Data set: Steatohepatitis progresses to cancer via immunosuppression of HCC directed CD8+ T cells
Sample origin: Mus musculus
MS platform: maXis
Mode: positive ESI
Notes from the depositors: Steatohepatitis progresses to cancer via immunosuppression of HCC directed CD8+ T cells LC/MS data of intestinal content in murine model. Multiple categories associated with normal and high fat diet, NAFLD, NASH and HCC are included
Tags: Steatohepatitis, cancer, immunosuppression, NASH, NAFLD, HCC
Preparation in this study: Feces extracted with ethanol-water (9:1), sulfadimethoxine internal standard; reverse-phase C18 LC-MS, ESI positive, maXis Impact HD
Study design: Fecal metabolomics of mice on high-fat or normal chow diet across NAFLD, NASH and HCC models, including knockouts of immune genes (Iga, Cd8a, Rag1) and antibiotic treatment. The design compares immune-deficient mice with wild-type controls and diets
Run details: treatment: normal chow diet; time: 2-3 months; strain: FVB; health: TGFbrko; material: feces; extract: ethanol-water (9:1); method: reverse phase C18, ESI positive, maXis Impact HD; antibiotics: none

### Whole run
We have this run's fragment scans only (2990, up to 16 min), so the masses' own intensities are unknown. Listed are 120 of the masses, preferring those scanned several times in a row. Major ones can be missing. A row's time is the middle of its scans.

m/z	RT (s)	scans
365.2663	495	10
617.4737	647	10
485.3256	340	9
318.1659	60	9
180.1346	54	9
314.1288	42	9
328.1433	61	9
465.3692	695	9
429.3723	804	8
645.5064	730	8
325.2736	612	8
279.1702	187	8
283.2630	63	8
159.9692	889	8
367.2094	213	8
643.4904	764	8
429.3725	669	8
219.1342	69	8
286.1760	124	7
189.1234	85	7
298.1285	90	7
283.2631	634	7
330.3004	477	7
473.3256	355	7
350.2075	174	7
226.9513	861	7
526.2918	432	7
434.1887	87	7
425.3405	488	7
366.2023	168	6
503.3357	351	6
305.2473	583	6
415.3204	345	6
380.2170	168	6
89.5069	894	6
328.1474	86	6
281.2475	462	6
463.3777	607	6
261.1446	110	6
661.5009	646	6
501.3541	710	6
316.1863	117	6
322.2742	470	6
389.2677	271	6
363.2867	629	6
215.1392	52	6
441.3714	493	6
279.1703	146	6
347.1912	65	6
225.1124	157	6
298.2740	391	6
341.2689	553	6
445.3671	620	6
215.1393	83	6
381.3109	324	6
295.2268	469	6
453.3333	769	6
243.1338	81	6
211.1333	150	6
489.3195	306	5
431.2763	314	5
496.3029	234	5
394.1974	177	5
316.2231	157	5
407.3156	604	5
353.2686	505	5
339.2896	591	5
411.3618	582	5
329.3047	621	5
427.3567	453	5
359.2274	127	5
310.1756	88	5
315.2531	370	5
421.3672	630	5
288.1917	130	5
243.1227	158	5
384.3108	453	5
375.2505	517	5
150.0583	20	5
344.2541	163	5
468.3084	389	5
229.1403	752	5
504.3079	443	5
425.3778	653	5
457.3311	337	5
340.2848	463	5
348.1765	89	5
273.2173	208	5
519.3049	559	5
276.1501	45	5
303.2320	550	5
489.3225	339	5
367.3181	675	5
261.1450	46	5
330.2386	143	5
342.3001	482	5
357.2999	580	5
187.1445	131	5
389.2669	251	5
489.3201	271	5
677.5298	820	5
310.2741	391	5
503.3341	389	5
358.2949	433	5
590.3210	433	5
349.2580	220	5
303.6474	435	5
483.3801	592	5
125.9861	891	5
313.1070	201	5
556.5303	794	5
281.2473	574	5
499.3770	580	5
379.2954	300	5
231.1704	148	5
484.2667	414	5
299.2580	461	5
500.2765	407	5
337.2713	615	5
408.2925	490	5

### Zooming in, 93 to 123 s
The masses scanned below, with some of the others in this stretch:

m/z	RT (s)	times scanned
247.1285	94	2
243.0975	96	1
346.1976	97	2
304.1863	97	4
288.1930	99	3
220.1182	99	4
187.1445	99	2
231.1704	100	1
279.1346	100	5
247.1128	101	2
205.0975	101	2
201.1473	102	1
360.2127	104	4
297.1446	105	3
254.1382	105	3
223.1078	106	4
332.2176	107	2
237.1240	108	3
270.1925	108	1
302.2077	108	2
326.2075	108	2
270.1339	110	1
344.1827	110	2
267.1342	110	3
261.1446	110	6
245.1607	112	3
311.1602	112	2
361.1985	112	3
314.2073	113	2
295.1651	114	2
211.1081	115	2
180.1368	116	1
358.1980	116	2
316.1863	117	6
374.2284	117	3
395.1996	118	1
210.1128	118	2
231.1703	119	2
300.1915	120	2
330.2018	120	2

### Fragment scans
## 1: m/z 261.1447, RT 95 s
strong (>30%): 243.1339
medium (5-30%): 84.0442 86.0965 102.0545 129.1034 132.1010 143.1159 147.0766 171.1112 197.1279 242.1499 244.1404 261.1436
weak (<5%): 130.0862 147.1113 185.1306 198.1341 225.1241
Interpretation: C11H21N2O5+; most likely C11H20N2O5 as [M+H]+. No structure assigned. (p = 0.97).
Possible structures for C11H20N2O5 [M+H]+ (probability):
Glu-Leu, CC(C)CC(NC(=O)C(N)CCC(=O)O)C(=O)O (0.17)
glutamylisoleucine, CCC(C)C(NC(=O)C(N)CCC(=O)O)C(=O)O (0.14)
gamma-Glutamylleucine, CC(C)CC(NC(=O)CCC(N)C(=O)O)C(=O)O (0.05)
none of these (0.64)

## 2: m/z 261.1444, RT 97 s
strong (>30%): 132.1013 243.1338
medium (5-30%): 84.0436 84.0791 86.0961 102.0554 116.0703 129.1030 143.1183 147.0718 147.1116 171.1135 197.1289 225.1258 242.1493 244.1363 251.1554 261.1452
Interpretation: C11H21N2O5+; most likely C11H20N2O5 as [M+H]+. No structure assigned. (p = 0.97). Likely class: Carboxylic acids and derivatives.
Possible structures for C11H20N2O5 [M+H]+ (probability):
Glu-Leu, CC(C)CC(NC(=O)C(N)CCC(=O)O)C(=O)O (0.17)
glutamylisoleucine, CCC(C)C(NC(=O)C(N)CCC(=O)O)C(=O)O (0.14)
gamma-Glutamylleucine, CC(C)CC(NC(=O)CCC(N)C(=O)O)C(=O)O (0.05)
none of these (0.64)

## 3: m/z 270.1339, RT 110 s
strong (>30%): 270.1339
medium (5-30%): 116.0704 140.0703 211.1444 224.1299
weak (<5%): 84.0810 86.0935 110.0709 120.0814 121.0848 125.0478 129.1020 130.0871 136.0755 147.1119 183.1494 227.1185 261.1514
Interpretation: Best ion formula, uncertain: C13H20NO5+. A better scan would help confirm this.

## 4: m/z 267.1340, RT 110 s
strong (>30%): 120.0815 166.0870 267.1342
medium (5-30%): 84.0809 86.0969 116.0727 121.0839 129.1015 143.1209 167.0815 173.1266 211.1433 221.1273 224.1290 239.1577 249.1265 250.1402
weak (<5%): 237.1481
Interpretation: Neutral losses: HNCO to 224.1290. [M+H]+ of C13H18N2O4; a weak lead is H-Thr-Phe-OH, CC(O)C(N)C(=O)NC(Cc1ccccc1)C(=O)O or something close to it. (p = 0.58).
Possible structures for C13H18N2O4 [M+H]+ (probability):
H-Thr-Phe-OH, CC(O)C(N)C(=O)NC(Cc1ccccc1)C(=O)O (0.43)
none of these (0.57)

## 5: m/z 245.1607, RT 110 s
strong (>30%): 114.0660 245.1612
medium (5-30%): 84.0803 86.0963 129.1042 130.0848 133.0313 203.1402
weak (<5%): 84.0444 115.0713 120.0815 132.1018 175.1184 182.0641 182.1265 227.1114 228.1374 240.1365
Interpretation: C10H21N4O3+; most likely C10H20N4O3 as [M+H]+. No structure assigned. (p = 0.96).
Possible structures for C10H20N4O3 [M+H]+ (probability):
CCC(C)C(NC(=O)CN(C)C(=N)N)C(=O)O (0.07)
CC(C)CC(NC(=O)CN(C)C(=N)N)C(=O)O (0.05)
none of these (0.88)

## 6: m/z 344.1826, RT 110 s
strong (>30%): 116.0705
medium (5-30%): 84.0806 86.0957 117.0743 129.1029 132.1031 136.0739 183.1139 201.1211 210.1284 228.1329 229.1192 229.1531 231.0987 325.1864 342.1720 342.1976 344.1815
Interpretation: Fragment formulas: 231.0987 C9H15N2O5+, 229.1192 C10H17N2O4+, 183.1139 C9H15N2O2+, 129.1029 C6H13N2O+, 116.0705 C5H10NO2+, 86.0957 C5H12N+. Best ion formula, uncertain: C15H26N3O6+. (p = 0.58).
Possible structures for C15H25N3O6 [M+H]+ (probability):
Leu-Asp-Pro, CC(C)CC(N)C(=O)NC(CC(=O)O)C(=O)N1CCCC1C(=O)O (0.19)
Asp-Ile-Pro, CCC(C)C(NC(=O)C(N)CC(=O)O)C(=O)N1CCCC1C(=O)O (0.08)
Ile-Asp-Pro, CCC(C)C(N)C(=O)NC(CC(=O)O)C(=O)N1CCCC1C(=O)O (0.08)
Asp-Leu-Pro, CC(C)CC(NC(=O)C(N)CC(=O)O)C(=O)N1CCCC1C(=O)O (0.05)
Glu-Val-Pro, CC(C)C(NC(=O)C(N)CCC(=O)O)C(=O)N1CCCC1C(=O)O (0.04)
none of these (0.56)

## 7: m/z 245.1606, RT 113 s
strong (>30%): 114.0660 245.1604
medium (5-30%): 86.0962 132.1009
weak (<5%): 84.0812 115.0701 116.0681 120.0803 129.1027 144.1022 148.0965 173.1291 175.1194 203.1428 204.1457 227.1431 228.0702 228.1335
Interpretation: Fragment formulas: 114.0660 C4H8N3O+, 86.0962 C5H12N+. C10H21N4O3+; most likely C10H20N4O3 as [M+H]+. No structure assigned. (p = 0.96).
Possible structures for C10H20N4O3 [M+H]+ (probability):
CCC(C)C(NC(=O)CN(C)C(=N)N)C(=O)O (0.07)
CC(C)CC(NC(=O)CN(C)C(=N)N)C(=O)O (0.05)
none of these (0.88)

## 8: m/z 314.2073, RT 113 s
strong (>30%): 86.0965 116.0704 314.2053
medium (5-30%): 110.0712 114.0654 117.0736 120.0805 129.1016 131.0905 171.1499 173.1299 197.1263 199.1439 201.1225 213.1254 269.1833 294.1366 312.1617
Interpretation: C15H28N3O4+; most likely C15H27N3O4 as [M+H]+. No structure assigned. (p = 0.98)

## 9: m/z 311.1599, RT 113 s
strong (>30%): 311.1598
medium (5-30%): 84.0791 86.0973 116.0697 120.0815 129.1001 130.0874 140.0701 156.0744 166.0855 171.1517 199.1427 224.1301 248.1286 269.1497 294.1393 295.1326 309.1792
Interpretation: Neutral losses: C2H2O to 269.1497. Best ion formula, uncertain: C15H23N2O5+. A better scan would help confirm this.

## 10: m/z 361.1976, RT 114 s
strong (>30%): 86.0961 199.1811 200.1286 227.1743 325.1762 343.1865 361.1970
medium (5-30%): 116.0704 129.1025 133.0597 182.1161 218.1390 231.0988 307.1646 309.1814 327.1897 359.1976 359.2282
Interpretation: Neutral losses: H2O to 343.1865, 2 H2O to 325.1762. Best ion formula, uncertain: C16H29N2O7+. A better scan would help confirm this. (p = 0.67)

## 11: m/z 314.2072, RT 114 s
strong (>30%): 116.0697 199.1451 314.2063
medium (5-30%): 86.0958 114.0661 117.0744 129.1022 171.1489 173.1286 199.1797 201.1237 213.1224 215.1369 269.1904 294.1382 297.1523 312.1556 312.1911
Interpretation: C15H28N3O4+; most likely C15H27N3O4 as [M+H]+. No structure assigned. (p = 0.97)

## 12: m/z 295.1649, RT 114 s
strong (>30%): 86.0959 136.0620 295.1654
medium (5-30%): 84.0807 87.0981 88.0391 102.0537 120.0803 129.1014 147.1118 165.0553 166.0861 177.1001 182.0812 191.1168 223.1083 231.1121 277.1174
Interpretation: Likely H-Leu-Tyr-OH, CC(C)CC(N)C(=O)NC(Cc1ccc(O)cc1)C(=O)O or a close isomer (C15H22N2O4, [M+H]+). (p = 0.78).
Possible structures for C15H22N2O4 [M+H]+ (probability):
H-Leu-Tyr-OH, CC(C)CC(N)C(=O)NC(Cc1ccc(O)cc1)C(=O)O (0.20)
Ile-Tyr, CCC(C)C(N)C(=O)NC(Cc1ccc(O)cc1)C(=O)O (0.10)
none of these (0.70)

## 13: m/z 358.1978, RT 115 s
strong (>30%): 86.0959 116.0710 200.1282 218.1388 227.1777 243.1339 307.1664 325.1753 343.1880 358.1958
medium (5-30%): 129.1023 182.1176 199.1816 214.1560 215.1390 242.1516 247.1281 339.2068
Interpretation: C16H28N3O6+; most likely C16H27N3O6 as [M+H]+. No structure assigned. (p = 0.93)

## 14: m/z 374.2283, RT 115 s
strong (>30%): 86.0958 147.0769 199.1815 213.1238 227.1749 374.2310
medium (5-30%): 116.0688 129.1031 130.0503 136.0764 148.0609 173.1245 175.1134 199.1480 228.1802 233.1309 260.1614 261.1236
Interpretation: C17H32N3O6+; most likely C17H31N3O6 as [M+H]+. No structure assigned. (p = 0.91).
Possible structures for C17H31N3O6 [M+H]+ (probability):
Leu-Leu-Glu, CC(C)CC(N)C(=O)NC(CC(C)C)C(=O)NC(CCC(=O)O)C(=O)O (0.09)
Ile-Ile-Glu, CCC(C)C(N)C(=O)NC(C(=O)NC(CCC(=O)O)C(=O)O)C(C)CC (0.05)
Leu-Ile-Glu, CCC(C)C(NC(=O)C(N)CC(C)C)C(=O)NC(CCC(=O)O)C(=O)O (0.04)
Ile-Leu-Glu, CCC(C)C(N)C(=O)NC(CC(C)C)C(=O)NC(CCC(=O)O)C(=O)O (0.04)
none of these (0.78)

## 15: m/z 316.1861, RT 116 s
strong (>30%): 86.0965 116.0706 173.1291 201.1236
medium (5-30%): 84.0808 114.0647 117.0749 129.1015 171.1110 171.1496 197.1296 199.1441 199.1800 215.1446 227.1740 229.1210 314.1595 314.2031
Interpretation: C14H26N3O5+; most likely C14H25N3O5 as [M+H]+. No structure assigned. (p = 0.94).
Possible structures for C14H25N3O5 [M+H]+ (probability):
Ser-Leu-Pro, CC(C)CC(NC(=O)C(N)CO)C(=O)N1CCCC1C(=O)O (0.06)
Ser-Ile-Pro, CCC(C)C(NC(=O)C(N)CO)C(=O)N1CCCC1C(=O)O (0.06)
Leu-Ser-Pro, CC(C)CC(N)C(=O)NC(CO)C(=O)N1CCCC1C(=O)O (0.05)
Thr-Val-Pro, CC(C)C(NC(=O)C(N)C(C)O)C(=O)N1CCCC1C(=O)O (0.03)
none of these (0.80)

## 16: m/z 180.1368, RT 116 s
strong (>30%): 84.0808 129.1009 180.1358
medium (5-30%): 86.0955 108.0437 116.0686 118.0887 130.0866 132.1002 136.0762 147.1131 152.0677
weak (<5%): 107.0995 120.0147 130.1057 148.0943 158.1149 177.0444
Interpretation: Small ions: 136.0762 C8H10NO+, 84.0808 C5H10N+.

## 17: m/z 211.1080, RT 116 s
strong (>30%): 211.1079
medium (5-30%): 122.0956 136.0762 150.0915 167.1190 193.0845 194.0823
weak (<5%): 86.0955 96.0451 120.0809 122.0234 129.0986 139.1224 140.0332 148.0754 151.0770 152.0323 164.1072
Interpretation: Neutral losses: NH3 to 194.0823, CO2 to 167.1190, C2H5NO2 to 136.0762. The ion is C10H15N2O3+. A better scan would help confirm this. (p = 0.98).
Possible structures for C10H14N2O3 [M+H]+ (probability):
NCCCCn1c(C=O)ccc1C(=O)O (in silico) (0.16)
none of these (0.84)

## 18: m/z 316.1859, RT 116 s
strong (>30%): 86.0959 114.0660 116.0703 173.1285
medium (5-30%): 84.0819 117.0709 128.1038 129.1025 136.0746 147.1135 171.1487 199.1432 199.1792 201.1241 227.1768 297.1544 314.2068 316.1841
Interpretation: Peaks explained: 173.1285 C8H17N2O2+, 116.0703 C5H10NO2+, 114.0660 C4H8N3O+, 86.0959 C5H12N+. C14H26N3O5+; most likely C14H25N3O5 as [M+H]+. No structure assigned. (p = 0.82).
Possible structures for C14H25N3O5 [M+H]+ (probability):
Leu-Ser-Pro, CC(C)CC(N)C(=O)NC(CO)C(=O)N1CCCC1C(=O)O (0.15)
Thr-Val-Pro, CC(C)C(NC(=O)C(N)C(C)O)C(=O)N1CCCC1C(=O)O (0.14)
Ser-Leu-Pro, CC(C)CC(NC(=O)C(N)CO)C(=O)N1CCCC1C(=O)O (0.12)
Ser-Ile-Pro, CCC(C)C(NC(=O)C(N)CO)C(=O)N1CCCC1C(=O)O (0.09)
Ile-Ser-Pro, CCC(C)C(N)C(=O)NC(CO)C(=O)N1CCCC1C(=O)O (0.05)
none of these (0.45)

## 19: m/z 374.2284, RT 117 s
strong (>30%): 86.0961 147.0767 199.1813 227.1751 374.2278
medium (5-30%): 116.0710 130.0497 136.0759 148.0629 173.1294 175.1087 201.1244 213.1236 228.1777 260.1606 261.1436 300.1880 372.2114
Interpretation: Fragment formulas: 261.1436 C11H21N2O5+, 227.1751 C12H23N2O2+, 199.1813 C11H23N2O+, 175.1087 C7H15N2O3+, 147.0767 C5H11N2O3+, 86.0961 C5H12N+. C17H32N3O6+; most likely C17H31N3O6 as [M+H]+. No structure assigned. (p = 0.95).
Possible structures for C17H31N3O6 [M+H]+ (probability):
Leu-Leu-Glu, CC(C)CC(N)C(=O)NC(CC(C)C)C(=O)NC(CCC(=O)O)C(=O)O (0.09)
Ile-Ile-Glu, CCC(C)C(N)C(=O)NC(C(=O)NC(CCC(=O)O)C(=O)O)C(C)CC (0.05)
Leu-Ile-Glu, CCC(C)C(NC(=O)C(N)CC(C)C)C(=O)NC(CCC(=O)O)C(=O)O (0.04)
Ile-Leu-Glu, CCC(C)C(N)C(=O)NC(CC(C)C)C(=O)NC(CCC(=O)O)C(=O)O (0.04)
none of these (0.78)

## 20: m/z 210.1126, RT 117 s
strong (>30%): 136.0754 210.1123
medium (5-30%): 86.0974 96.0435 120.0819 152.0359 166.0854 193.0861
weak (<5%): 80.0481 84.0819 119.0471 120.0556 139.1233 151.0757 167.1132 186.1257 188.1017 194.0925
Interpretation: C11H16NO3+; most likely C11H15NO3 as [M+H]+. No structure assigned. (p = 0.90).
Possible structures for C11H15NO3 [M+H]+ (probability):
Tyrosine ethyl ester, CCOC(=O)C(N)Cc1ccc(O)cc1 (0.25)
none of these (0.75)

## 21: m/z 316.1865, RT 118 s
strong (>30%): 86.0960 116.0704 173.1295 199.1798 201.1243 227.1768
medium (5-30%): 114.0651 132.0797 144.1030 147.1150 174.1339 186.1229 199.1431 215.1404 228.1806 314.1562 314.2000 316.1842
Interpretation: C14H26N3O5+; most likely C14H25N3O5 as [M+H]+. No structure assigned. (p = 0.94)

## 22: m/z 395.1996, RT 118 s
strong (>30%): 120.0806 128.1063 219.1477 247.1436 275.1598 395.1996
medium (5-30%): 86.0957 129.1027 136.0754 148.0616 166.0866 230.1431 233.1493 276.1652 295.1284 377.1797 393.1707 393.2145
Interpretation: Peaks explained: 247.1436 C14H19N2O2+, 233.1493 C10H21N2O4+, 136.0754 C8H10NO+, 128.1063 C7H14NO+, 120.0806 C8H10N+, 86.0957 C5H12N+. Best ion formula, uncertain: C20H31N2O4S+. (p = 0.60).
Possible structures for C20H30N2O4S [M+H]+ (probability):
CC(C)CC(NC(=O)C(S)C(C)C)C(=O)NC(Cc1ccccc1)C(=O)O (0.14)
CCC(S)CC(=O)NC(CC(C)C)C(=O)NC(Cc1ccccc1)C(=O)O (0.08)
none of these (0.78)

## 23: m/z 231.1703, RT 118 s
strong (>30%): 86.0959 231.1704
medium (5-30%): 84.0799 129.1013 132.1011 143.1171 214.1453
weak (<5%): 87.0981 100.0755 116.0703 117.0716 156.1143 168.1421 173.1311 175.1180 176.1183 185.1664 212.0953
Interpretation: Assigned product ions: 132.1011 C6H14NO2+, 86.0959 C5H12N+. C11H23N2O3+; most likely C11H22N2O3 as [M+H]+. No structure assigned. (p = 0.93). Likely class: Carboxylic acids and derivatives.
Possible structures for C11H22N2O3 [M+H]+ (probability):
2-(5-aminopentanoylamino)-4-methylpentanoic acid, CC(C)CC(NC(=O)CCCCN)C(=O)O (0.37)
2-(5-aminopentanoylamino)-3-methylpentanoic acid, CCC(C)C(NC(=O)CCCCN)C(=O)O (in silico) (0.04)
Valylleucine, CC(C)CC(NC(=O)C(N)C(C)C)C(=O)O (0.03)
none of these (0.56)

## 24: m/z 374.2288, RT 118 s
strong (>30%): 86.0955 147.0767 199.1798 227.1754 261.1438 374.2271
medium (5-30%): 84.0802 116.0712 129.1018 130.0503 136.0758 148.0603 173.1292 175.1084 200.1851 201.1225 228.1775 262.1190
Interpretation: C17H32N3O6+; most likely C17H31N3O6 as [M+H]+. No structure assigned. (p = 0.98).
Possible structures for C17H31N3O6 [M+H]+ (probability):
Leu-Leu-Glu, CC(C)CC(N)C(=O)NC(CC(C)C)C(=O)NC(CCC(=O)O)C(=O)O (0.09)
Ile-Ile-Glu, CCC(C)C(N)C(=O)NC(C(=O)NC(CCC(=O)O)C(=O)O)C(C)CC (0.05)
Leu-Ile-Glu, CCC(C)C(NC(=O)C(N)CC(C)C)C(=O)NC(CCC(=O)O)C(=O)O (0.04)
Ile-Leu-Glu, CCC(C)C(N)C(=O)NC(CC(C)C)C(=O)NC(CCC(=O)O)C(=O)O (0.04)
none of these (0.78)

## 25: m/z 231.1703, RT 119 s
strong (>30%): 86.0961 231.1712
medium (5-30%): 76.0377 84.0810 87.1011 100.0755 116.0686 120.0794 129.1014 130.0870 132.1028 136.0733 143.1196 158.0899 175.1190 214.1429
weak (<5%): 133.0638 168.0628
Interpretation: C11H23N2O3+; most likely C11H22N2O3 as [M+H]+. No structure assigned. (p = 0.97).
Possible structures for C11H22N2O3 [M+H]+ (probability):
2-(5-aminopentanoylamino)-4-methylpentanoic acid, CC(C)CC(NC(=O)CCCCN)C(=O)O (0.38)
none of these (0.62)

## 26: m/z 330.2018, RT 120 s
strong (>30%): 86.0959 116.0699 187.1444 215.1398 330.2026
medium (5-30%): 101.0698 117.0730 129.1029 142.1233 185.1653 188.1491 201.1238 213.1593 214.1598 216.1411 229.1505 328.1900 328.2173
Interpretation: C15H28N3O5+; most likely C15H27N3O5 as [M+H]+. No structure assigned. (p = 0.97)

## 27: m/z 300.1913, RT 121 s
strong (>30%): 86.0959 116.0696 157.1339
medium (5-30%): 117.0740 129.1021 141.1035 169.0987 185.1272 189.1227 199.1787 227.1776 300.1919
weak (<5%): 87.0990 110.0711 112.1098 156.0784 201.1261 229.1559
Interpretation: The ion is C14H26N3O4+. A better scan would help confirm this.

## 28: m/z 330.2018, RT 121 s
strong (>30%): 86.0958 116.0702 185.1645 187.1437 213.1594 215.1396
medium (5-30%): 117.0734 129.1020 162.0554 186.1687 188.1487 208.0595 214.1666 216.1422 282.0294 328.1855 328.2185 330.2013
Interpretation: C15H28N3O5+; most likely C15H27N3O5 as [M+H]+. No structure assigned. (p = 0.97) Likely class: Carboxylic acids and derivatives.

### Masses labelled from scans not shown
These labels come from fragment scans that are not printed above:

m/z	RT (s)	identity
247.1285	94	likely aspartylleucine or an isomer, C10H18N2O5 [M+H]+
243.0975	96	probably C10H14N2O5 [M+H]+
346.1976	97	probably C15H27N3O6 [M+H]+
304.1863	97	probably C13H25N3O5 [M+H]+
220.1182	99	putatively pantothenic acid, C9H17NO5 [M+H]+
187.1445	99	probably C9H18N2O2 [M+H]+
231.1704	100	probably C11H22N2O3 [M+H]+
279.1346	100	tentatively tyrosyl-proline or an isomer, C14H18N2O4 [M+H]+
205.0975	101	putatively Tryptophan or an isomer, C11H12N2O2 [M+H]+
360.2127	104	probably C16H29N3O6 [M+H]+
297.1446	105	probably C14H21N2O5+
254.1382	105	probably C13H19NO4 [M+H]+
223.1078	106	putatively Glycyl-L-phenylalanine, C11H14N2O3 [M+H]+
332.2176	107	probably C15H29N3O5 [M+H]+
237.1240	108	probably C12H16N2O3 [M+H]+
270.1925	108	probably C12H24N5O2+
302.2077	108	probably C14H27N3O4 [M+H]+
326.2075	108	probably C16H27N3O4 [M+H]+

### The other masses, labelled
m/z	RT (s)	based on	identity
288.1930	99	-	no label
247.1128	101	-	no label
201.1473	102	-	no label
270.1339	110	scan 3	tentatively C13H20NO5+
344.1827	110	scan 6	tentatively C15H26N3O6+
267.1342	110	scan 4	tentatively H-Thr-Phe-OH or an isomer, C13H18N2O4 [M+H]+
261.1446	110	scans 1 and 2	probably C11H20N2O5 [M+H]+
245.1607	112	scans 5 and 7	probably C10H20N4O3 [M+H]+
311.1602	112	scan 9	tentatively C15H23N2O5+
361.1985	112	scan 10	tentatively C16H29N2O7+
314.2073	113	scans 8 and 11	probably C15H27N3O4 [M+H]+
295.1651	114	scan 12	likely H-Leu-Tyr-OH or an isomer, C15H22N2O4 [M+H]+
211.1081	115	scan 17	probably C10H15N2O3+
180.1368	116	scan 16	no label
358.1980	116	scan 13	probably C16H27N3O6 [M+H]+
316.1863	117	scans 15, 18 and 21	probably C14H25N3O5 [M+H]+
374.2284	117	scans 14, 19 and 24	probably C17H31N3O6 [M+H]+
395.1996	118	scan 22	tentatively C20H31N2O4S+
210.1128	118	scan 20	probably C11H15NO3 [M+H]+
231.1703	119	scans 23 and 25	probably C11H22N2O3 [M+H]+
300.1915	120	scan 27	probably C14H26N3O4+
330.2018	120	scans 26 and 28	probably C15H27N3O5 [M+H]+